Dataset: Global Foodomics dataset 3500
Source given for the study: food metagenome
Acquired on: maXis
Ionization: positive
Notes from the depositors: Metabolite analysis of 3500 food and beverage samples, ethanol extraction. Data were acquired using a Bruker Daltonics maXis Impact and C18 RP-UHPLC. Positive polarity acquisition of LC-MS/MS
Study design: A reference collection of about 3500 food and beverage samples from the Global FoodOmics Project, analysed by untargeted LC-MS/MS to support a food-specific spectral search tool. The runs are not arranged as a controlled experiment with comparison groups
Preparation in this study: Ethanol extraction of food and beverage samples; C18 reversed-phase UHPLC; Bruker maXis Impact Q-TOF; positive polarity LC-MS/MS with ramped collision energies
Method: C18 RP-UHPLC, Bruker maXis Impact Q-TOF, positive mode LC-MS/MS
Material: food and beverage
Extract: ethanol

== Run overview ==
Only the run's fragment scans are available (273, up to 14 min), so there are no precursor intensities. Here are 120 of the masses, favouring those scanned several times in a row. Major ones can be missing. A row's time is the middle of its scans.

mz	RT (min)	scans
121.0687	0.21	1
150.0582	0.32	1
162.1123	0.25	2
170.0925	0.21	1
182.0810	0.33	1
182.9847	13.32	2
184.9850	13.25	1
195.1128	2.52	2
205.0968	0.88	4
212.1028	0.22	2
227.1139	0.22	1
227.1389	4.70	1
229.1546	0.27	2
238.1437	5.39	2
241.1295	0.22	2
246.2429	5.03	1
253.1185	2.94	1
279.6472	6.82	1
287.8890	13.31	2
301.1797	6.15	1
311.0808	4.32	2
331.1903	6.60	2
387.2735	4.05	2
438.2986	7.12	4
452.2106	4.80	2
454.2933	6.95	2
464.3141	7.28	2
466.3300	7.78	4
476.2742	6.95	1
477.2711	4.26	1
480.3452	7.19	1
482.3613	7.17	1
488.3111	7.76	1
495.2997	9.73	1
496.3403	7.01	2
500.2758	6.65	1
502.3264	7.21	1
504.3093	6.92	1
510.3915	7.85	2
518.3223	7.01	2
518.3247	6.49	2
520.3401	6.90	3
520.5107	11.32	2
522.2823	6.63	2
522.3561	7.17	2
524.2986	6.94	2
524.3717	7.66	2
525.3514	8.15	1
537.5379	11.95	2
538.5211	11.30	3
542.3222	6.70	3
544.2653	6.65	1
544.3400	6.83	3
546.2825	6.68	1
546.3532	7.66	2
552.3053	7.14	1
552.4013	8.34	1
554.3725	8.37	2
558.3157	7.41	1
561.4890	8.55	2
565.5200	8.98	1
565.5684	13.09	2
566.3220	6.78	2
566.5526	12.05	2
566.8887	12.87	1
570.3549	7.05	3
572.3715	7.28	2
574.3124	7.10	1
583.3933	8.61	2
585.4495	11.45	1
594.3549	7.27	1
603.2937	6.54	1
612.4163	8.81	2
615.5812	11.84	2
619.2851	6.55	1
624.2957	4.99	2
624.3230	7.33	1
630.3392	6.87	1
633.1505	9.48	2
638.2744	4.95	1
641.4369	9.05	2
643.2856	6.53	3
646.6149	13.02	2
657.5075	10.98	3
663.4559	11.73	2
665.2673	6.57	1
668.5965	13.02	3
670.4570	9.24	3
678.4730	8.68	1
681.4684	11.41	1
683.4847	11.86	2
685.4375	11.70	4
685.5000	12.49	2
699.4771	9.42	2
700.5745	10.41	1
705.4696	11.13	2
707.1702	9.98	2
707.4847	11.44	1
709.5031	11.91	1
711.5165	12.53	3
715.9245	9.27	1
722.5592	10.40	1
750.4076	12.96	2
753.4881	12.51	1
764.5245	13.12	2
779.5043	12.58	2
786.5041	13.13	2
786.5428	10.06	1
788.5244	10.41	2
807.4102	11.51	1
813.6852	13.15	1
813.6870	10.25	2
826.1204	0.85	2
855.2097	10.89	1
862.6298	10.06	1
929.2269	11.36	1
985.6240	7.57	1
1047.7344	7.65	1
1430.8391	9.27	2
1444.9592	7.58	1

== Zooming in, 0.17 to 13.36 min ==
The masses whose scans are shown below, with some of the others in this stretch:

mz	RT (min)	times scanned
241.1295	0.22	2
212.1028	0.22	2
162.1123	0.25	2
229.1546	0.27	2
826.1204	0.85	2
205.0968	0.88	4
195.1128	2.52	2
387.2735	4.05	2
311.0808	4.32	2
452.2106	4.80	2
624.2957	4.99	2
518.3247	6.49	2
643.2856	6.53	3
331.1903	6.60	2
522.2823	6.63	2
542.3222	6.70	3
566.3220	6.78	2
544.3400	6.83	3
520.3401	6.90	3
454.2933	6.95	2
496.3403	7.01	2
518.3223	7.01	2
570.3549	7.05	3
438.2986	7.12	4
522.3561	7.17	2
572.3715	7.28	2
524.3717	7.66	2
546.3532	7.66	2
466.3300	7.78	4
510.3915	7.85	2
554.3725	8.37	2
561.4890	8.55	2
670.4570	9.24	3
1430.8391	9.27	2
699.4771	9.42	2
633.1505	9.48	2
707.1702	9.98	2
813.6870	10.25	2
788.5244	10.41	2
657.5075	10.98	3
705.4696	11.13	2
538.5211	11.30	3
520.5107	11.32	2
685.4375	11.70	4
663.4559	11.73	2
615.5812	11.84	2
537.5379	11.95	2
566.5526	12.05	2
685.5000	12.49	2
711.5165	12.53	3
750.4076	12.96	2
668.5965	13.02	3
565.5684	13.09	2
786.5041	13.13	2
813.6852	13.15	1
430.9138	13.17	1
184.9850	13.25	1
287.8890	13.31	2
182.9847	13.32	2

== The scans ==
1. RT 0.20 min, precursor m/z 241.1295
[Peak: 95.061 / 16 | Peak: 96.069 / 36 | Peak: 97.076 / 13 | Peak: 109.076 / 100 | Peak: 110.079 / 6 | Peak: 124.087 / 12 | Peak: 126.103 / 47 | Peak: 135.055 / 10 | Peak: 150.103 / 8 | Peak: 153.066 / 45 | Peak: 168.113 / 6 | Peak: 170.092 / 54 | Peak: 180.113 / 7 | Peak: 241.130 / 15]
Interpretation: C10H16N4O3, seen as [M+H]+. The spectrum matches Anserine, Cn1cncc1CC(N=C(O)CCN)C(=O)O (MSI level 2).
Annotated peaks:
241.130 C10H17N4O3+ (precursor)
180.113 C9H14N3O+ (CH3NO2 lost)
170.092 C7H12N3O2+ (C3H5NO lost)
168.113 C8H14N3O+ (C2H3NO2 lost)
153.066 C7H9N2O2+ from *C(Cc1cncn1C)C(=O)O
150.103 C8H12N3+ (C2H5NO3 lost)
135.055 C7H7N2O+
126.103 C6H12N3+
124.087 C6H10N3+
109.076 C6H9N2+
97.076 C5H9N2+ from *Cc1cncn1C
95.061 C5H7N2+ from *Cc1cncn1C

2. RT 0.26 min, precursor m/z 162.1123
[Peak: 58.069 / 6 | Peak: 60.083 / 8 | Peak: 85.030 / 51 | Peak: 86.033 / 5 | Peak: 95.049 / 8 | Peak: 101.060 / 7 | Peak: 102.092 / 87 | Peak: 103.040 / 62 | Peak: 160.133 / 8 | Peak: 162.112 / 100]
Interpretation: The ion is C7H16NO3+. Confidence 1.00.
Annotated peaks:
162.112 C7H16NO3+ (precursor)
103.040 C4H7O3+ (C3H9N lost)
102.092 C5H12NO+ (C2H4O2 lost)
101.060 C5H9O2+ (C2H7NO lost)
95.049 C6H7O+

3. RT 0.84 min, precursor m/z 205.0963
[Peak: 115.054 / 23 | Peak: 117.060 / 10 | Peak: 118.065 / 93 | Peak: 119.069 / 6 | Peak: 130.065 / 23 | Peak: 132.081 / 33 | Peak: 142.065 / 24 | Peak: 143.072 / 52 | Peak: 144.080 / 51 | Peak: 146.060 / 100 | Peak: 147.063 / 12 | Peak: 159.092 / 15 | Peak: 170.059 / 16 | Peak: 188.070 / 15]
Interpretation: Tryptophan, C11H12N2O2, [M+H]+, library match (level 2). SMILES NC(Cc1c[nH]c2ccccc12)C(=O)O. Compound class: Organoheterocyclic compounds / Indoles and derivatives.
Annotated peaks:
188.070 C11H10NO2+ (NH3 lost)
170.059 C11H8NO+ (H2O + NH3 lost)
159.092 C10H11N2+ tryptophan immonium
146.060 C9H8NO+ (C2H5NO lost)
144.080 C10H10N+ (CH3NO2 lost)
143.072 C10H9N+•
142.065 C10H8N+ (CH5NO2 lost)
132.081 C9H10N+ from *Cc1c[nH]c2ccccc12
130.065 C9H8N+ indolylmethyl (quinolinium)
118.065 C8H8N+ from *c1c[nH]c2ccccc12
115.054 C9H7+ (C2H6N2O2 lost)

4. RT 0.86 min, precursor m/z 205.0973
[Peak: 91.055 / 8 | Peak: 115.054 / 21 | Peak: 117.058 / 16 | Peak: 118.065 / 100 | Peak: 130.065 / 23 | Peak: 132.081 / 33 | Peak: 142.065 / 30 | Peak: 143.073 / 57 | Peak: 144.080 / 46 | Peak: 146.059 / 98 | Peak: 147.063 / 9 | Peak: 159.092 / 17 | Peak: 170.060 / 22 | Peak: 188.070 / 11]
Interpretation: Neutral formula C11H12N2O2 ([M+H]+); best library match Tryptophan, SMILES NC(Cc1c[nH]c2ccccc12)C(=O)O. No standard was run, so an isomer is possible.
Annotated peaks:
188.070 C11H10NO2+ (NH3 lost)
170.060 C11H8NO+ (H2O + NH3 lost)
159.092 C10H11N2+ tryptophan immonium
146.059 C9H8NO+ (C2H5NO lost)
144.080 C10H10N+ (CH3NO2 lost)
143.073 C10H9N+•
142.065 C10H8N+ (CH5NO2 lost)
132.081 C9H10N+ from *Cc1c[nH]c2ccccc12
130.065 C9H8N+ indolylmethyl (quinolinium)
118.065 C8H8N+ from *c1c[nH]c2ccccc12
117.058 C8H7N+•
115.054 C9H7+ (C2H6N2O2 lost)
91.055 C7H7+

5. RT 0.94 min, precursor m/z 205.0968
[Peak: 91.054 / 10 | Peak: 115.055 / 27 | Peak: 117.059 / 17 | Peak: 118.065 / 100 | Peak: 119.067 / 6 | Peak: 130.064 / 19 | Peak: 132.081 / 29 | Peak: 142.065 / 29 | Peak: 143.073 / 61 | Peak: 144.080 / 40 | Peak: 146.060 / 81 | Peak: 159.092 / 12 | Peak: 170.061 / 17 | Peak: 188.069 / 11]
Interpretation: Neutral formula C11H12N2O2 ([M+H]+); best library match Tryptophan, SMILES NC(Cc1c[nH]c2ccccc12)C(=O)O.
Annotated peaks:
170.061 C11H8NO+ (H2O + NH3 lost)
159.092 C10H11N2+ tryptophan immonium
146.060 C9H8NO+ (C2H5NO lost)
144.080 C10H10N+ (CH3NO2 lost)
143.073 C10H9N+•
142.065 C10H8N+ (CH5NO2 lost)
132.081 C9H10N+ from *Cc1c[nH]c2ccccc12
130.064 C9H8N+ indolylmethyl (quinolinium)
118.065 C8H8N+ from *c1c[nH]c2ccccc12
115.055 C9H7+ (C2H6N2O2 lost)
91.054 C7H7+

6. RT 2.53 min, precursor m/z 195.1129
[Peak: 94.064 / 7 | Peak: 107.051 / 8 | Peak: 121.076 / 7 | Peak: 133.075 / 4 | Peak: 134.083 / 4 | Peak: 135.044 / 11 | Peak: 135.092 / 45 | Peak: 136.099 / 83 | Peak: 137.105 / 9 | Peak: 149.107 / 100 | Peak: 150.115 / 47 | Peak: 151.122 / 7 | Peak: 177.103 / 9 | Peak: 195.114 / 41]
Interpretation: C10H15N2O2+; most likely C10H14N2O2 as [M+H]+. No structure assigned. Confidence 0.99. Likely class: Diazines.
Annotated peaks:
195.114 C10H15N2O2+ (precursor)
177.103 C10H13N2O+ (H2O lost)
150.115 C9H14N2+•
149.107 C9H13N2+ (CH2O2 lost)
136.099 C8H12N2+•
135.092 C8H11N2+ (C2H4O2 lost)
135.044 C8H7O2+ (C2H8N2 lost)
121.076 C7H9N2+ (C3H6O2 lost)
94.064 C6H8N+

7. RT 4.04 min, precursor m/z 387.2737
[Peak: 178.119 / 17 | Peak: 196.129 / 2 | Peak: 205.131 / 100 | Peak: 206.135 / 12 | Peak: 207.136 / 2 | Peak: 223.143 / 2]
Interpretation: The ion is C20H36N4NaO2+. Confidence 0.98.
Annotated peaks:
205.131 C10H18N2NaO+
178.119 C9H17NNaO+

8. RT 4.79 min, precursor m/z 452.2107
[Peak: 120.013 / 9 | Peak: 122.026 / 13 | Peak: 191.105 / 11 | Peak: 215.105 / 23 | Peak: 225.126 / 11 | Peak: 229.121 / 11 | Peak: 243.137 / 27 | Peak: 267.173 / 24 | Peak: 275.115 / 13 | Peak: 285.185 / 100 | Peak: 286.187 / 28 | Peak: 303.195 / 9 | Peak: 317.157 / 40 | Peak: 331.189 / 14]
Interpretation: C23H34NO6S+; most likely C23H33NO6S as [M+H]+. No structure assigned. Confidence 0.92. Likely class: Prenol lipids.
Annotated peaks:
331.189 C20H27O4+
317.157 C19H25O2S+
303.195 C19H27O3+
285.185 C19H25O2+
275.115 C15H17NO4+•
267.173 C19H23O+
243.137 C16H19O2+
229.121 C15H17O2+
122.026 C3H8NO2S+

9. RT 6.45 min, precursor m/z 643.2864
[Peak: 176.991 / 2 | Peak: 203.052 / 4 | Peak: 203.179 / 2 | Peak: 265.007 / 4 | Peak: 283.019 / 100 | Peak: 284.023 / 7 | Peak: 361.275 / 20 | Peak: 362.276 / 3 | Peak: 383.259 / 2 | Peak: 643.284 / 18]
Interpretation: [M+Na]+ of LPI 20:4, C29H49O12P. Confidence 0.91.
Annotated peaks:
643.284 C29H49NaO12P+ (precursor)
361.275 C23H37O3+
283.019 C6H13NaO9P+

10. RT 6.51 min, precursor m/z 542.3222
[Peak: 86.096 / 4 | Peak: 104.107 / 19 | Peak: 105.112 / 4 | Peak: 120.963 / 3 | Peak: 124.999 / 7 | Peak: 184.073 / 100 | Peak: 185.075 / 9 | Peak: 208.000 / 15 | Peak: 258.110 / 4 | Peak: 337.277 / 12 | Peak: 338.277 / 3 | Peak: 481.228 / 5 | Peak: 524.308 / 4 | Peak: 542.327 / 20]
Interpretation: LPC 20:5, C28H48NO7P, [M+H]+; lysophosphatidylcholine by its class-specific fragments.
Annotated peaks:
542.327 C28H49NO7P+ (precursor)
337.277 C24H35N+•
208.000 C5H7NO6P+
184.073 C5H15NO4P+
124.999 C2H6O4P+
104.107 C5H14NO+

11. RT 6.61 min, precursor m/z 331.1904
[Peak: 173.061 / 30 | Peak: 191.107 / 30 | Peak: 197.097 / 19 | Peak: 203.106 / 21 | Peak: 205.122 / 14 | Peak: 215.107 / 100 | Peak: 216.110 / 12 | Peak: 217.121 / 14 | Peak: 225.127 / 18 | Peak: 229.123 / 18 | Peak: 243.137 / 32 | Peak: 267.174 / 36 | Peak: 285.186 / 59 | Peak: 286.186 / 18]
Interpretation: Tentative: carnosol (C20H26O4, [M+H]+), CC(C)c1cc2c(c(O)c1O)C13CCCC(C)(C)C1CC2OC3=O, or a close isomer.
Annotated peaks:
285.186 C19H25O2+ (CH2O2 lost)
267.174 C19H23O+ (CH2O2 + H2O lost)
243.137 C16H19O2+ (C4H8O2 lost)
229.123 C15H17O2+
225.127 C16H17O+
217.121 C14H17O2+
215.107 C14H15O2+
205.122 C13H17O2+
203.106 C13H15O2+
197.097 C14H13O+
191.107 C12H15O2+
173.061 C11H9O2+

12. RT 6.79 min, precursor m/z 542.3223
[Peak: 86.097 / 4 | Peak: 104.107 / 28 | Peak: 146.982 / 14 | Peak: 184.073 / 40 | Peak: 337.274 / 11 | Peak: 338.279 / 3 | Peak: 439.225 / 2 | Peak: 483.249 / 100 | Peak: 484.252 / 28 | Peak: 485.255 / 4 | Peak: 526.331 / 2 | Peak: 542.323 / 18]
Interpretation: C26H50NNaO7P+; most likely C26H50NO7P as [M+Na]+. No structure assigned. Confidence 0.99. Likely class: Glycerophospholipids.
Annotated peaks:
542.323 C26H50NNaO7P+ (precursor)
483.249 C23H41NaO7P+ (C3H9N lost)
337.274 C21H37O3+
146.982 C2H5NaO4P+
104.107 C5H14NO+

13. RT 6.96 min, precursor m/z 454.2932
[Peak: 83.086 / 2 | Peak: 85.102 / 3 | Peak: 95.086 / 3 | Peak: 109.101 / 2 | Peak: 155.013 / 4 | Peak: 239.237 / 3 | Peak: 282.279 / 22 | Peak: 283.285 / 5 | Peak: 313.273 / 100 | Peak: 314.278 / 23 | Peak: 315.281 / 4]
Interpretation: Fragments are those of a lysophosphatidylethanolamine. Mass fits LPE 16:0, C21H44NO7P, as [M+H]+.
Annotated peaks:
313.273 C19H37O3+
282.279 C18H36NO+

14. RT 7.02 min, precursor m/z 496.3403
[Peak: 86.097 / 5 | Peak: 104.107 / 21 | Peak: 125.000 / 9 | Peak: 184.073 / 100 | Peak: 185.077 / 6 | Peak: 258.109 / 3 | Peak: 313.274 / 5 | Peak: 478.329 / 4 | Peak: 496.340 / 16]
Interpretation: Level 3: LPC 16:0 | C24H50NO7P | [M+H]+. Branching and the place of the chain on the backbone are not determined.
Annotated peaks:
496.340 C24H51NO7P+ (precursor)
313.274 C19H37O3+
184.073 C5H15NO4P+
125.000 C2H6O4P+
104.107 C5H14NO+
86.097 C5H12N+

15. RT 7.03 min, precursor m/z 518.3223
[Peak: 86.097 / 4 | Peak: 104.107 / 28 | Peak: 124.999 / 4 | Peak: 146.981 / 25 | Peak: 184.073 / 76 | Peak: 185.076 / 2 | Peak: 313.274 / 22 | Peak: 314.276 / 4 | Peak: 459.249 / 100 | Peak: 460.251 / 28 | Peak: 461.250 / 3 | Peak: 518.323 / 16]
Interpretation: Comes out with scan 14, and together they fit one molecule, C24H50NO7P, as [M+H]+ there and [M+Na]+ here. C24H50NO7P, [M+Na]+: LPC 16:0 or an isomer (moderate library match).
Annotated peaks:
518.323 C24H50NNaO7P+ (precursor)
459.249 C21H41NaO7P+ (C3H9N lost)
313.274 C19H37O3+
146.981 C2H5NaO4P+
104.107 C5H14NO+
86.097 C5H12N+

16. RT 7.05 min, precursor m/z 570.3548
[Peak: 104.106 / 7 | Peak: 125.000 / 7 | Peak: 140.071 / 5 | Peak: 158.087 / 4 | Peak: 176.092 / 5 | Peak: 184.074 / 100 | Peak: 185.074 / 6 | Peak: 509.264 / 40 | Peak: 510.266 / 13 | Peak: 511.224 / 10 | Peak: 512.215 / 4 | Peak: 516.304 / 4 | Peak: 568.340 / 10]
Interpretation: Lipid: LPC 22:5 (C30H52NO7P, [M+H]+).
Annotated peaks:
184.074 C5H15NO4P+
176.092 C7H14NO4+
140.071 C7H10NO2+
125.000 C2H6O4P+

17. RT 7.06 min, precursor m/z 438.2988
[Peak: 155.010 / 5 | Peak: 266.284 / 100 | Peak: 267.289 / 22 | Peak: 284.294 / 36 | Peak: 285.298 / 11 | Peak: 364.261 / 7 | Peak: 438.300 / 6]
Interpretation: C21H45NO6P+; most likely C21H44NO6P as [M+H]+. No structure assigned. Confidence 0.98.
Annotated peaks:
438.300 C21H45NO6P+ (precursor)
364.261 C18H39NO4P+ (C3H6O2 lost)
284.294 C18H38NO+
266.284 C18H36N+
155.010 C3H8O5P+

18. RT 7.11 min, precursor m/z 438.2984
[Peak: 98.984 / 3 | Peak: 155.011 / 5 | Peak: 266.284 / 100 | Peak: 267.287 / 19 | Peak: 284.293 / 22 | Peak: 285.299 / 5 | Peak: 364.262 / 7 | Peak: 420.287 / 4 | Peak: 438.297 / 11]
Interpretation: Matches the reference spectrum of LPE O-16:1: C21H44NO6P, ion [M+H]+.
Annotated peaks:
438.297 C21H45NO6P+ (precursor)
420.287 C21H43NO5P+ (H2O lost)
364.262 C18H39NO4P+ (C3H6O2 lost)
266.284 C18H36N+
155.011 C3H8O5P+
98.984 H4O4P+

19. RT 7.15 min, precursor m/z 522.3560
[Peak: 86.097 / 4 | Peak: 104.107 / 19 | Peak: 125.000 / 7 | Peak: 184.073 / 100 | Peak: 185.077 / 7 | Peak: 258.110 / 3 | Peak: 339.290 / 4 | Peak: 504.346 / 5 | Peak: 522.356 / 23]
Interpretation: lysophosphatidylcholine; LPC 18:1; C26H52NO7P; [M+H]+.
Annotated peaks:
522.356 C26H53NO7P+ (precursor)
504.346 C26H51NO6P+ (H2O lost)
339.290 C21H39O3+
184.073 C5H15NO4P+
125.000 C2H6O4P+
104.107 C5H14NO+

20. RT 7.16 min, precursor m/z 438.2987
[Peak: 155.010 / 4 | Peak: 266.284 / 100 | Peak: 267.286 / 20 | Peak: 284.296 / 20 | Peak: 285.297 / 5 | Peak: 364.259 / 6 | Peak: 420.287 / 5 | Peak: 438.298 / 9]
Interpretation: [M+H]+ of C21H44NO6P. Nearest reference: LPE O-16:1; the fit is partial. The chain is known only by its carbons and double bonds. Class: ether lysophosphatidylethanolamine.
Annotated peaks:
438.298 C21H45NO6P+ (precursor)
420.287 C21H43NO5P+ (H2O lost)
284.296 C18H38NO+
266.284 C18H36N+
155.010 C3H8O5P+

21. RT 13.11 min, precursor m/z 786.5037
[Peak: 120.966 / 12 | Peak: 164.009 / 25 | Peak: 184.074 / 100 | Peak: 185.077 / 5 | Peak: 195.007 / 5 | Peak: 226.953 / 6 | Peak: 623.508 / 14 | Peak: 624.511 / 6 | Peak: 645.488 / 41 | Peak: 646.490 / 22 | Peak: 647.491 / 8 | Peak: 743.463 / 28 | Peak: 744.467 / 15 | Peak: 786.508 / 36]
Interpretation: The ion is C43H74NNaO8P+. Confidence 0.98. Likely class: Glycerophospholipids.
Annotated peaks:
786.508 C43H74NNaO8P+ (precursor)
744.467 C41H70NaO8P+•
743.463 C41H69NaO8P+ (C2H5N lost)
164.009 C2H8NNaO4P+

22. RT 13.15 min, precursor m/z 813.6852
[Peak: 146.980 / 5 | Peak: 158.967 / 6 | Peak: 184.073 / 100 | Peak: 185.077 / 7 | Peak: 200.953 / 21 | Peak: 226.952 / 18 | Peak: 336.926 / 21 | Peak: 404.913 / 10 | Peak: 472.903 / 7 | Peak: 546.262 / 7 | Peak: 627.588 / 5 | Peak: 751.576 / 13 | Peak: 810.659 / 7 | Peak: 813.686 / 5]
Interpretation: C47H94N2O6P+; most likely C47H93N2O6P as [M+H]+. No structure assigned. Confidence 0.86.
Annotated peaks:
813.686 C47H94N2O6P+ (precursor)
184.073 C5H15NO4P+

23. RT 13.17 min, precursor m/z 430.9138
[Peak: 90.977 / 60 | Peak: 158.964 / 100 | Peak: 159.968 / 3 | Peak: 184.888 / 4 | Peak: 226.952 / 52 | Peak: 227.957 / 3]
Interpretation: Likely salt cluster ion. Confidence 0.84.

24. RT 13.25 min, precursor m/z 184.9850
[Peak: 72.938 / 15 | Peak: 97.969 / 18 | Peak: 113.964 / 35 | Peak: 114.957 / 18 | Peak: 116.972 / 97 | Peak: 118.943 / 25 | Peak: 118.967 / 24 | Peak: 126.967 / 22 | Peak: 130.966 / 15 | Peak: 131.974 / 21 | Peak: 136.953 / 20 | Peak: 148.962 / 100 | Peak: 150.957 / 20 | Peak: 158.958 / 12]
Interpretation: Likely inorganic or metal-containing ion. Confidence 0.80.

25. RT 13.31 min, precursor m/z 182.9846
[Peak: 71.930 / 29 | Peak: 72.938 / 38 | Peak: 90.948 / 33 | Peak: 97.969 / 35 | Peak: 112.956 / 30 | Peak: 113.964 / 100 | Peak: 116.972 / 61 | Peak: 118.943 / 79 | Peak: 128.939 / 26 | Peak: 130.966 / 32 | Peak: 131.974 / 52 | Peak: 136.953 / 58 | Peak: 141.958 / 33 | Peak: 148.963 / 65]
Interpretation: Likely inorganic or metal-containing ion. Confidence 0.80.

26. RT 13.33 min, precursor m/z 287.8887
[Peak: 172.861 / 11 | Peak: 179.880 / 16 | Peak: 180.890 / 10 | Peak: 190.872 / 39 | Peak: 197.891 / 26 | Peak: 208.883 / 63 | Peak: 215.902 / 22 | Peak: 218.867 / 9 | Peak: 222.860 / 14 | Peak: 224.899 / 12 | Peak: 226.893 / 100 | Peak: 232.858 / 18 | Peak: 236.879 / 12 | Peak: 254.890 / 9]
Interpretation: Likely inorganic or metal-containing ion. Confidence 0.80.

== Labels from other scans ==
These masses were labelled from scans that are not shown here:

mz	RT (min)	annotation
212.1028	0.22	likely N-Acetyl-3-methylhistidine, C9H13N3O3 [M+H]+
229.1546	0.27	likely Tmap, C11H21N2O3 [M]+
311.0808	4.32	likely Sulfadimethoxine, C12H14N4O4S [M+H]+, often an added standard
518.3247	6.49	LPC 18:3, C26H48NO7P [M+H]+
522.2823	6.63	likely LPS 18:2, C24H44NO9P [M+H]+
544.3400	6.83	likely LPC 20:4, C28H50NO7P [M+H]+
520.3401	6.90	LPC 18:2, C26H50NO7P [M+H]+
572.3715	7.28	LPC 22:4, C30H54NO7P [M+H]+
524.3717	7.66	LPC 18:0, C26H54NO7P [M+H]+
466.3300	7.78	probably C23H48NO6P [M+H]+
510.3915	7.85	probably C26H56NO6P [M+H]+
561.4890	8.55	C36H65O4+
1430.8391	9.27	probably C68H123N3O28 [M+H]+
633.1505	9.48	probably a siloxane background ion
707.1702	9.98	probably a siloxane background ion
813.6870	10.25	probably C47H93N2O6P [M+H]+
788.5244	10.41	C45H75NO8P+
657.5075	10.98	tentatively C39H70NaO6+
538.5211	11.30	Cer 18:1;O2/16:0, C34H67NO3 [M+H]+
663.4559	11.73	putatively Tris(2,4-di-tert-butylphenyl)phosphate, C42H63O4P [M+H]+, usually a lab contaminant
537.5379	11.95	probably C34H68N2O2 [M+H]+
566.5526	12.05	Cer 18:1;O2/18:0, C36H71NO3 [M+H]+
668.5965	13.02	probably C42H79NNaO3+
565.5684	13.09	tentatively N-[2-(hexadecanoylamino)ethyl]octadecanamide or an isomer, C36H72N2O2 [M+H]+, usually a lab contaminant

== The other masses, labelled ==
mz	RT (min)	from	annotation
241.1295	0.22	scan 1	putatively Anserine, C10H16N4O3 [M+H]+
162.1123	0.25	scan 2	C7H16NO3+
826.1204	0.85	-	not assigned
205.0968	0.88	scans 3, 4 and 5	putatively Tryptophan, C11H12N2O2 [M+H]+
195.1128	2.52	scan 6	probably C10H14N2O2 [M+H]+
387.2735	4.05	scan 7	C20H36N4NaO2+
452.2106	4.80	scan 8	probably C23H33NO6S [M+H]+
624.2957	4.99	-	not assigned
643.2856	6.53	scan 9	LPI 20:4, C29H49O12P [M+Na]+
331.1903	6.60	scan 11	tentatively carnosol or an isomer, C20H26O4 [M+H]+
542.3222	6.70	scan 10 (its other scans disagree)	LPC 20:5, C28H48NO7P [M+H]+
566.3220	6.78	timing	probably [M+Na]+ of the molecule that gives 544.3400 (likely LPC 20:4)
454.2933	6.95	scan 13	LPE 16:0, C21H44NO7P [M+H]+
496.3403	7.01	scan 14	LPC 16:0, C24H50NO7P [M+H]+
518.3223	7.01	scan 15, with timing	probably [M+Na]+ of the molecule that gives 496.3403 (LPC 16:0)
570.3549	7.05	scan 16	LPC 22:5, C30H52NO7P [M+H]+
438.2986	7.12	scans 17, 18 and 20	putatively LPE O-16:1, C21H44NO6P [M+H]+
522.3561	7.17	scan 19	LPC 18:1, C26H52NO7P [M+H]+
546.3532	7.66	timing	probably [M+Na]+ of the molecule that gives 524.3717 (LPC 18:0)
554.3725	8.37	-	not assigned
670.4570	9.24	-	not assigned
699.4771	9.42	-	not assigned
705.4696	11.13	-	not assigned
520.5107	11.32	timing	probably [M+H-H2O]+ of the molecule that gives 538.5211 (Cer 18:1;O2/16:0)
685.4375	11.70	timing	probably [M+Na]+ of the molecule that gives 663.4559 (putatively Tris(2,4-di-tert-butylphenyl)phosphate), usually a lab contaminant
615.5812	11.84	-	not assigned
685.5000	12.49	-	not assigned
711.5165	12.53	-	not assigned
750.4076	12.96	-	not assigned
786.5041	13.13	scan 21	C43H74NNaO8P+
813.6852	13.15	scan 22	probably C47H93N2O6P [M+H]+
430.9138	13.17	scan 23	probably a salt cluster ion
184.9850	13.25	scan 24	probably an inorganic or metal-containing ion
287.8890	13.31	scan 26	probably an inorganic or metal-containing ion
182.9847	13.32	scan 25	probably an inorganic or metal-containing ion

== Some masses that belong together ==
- At 6.83 min, 2 masses probably come from one molecule, likely LPC 20:4 (C28H50NO7P): 544.3400 [M+H]+ and 566.3220 [M+Na]+.
- At 7.01 min, 2 masses probably come from one molecule, LPC 16:0 (C24H50NO7P): 496.3403 [M+H]+ and 518.3223 [M+Na]+.
- At 7.66 min, 2 masses probably come from one molecule, LPC 18:0 (C26H54NO7P): 524.3717 [M+H]+ and 546.3532 [M+Na]+.
- At 11.30 min, 2 masses probably come from one molecule, Cer 18:1;O2/16:0 (C34H67NO3): 538.5211 [M+H]+ and 520.5107 [M+H-H2O]+.
- At 11.73 min, 2 masses probably come from one molecule, putatively Tris(2,4-di-tert-butylphenyl)phosphate (C42H63O4P), usually a lab contaminant: 663.4559 [M+H]+ and 685.4375 [M+Na]+.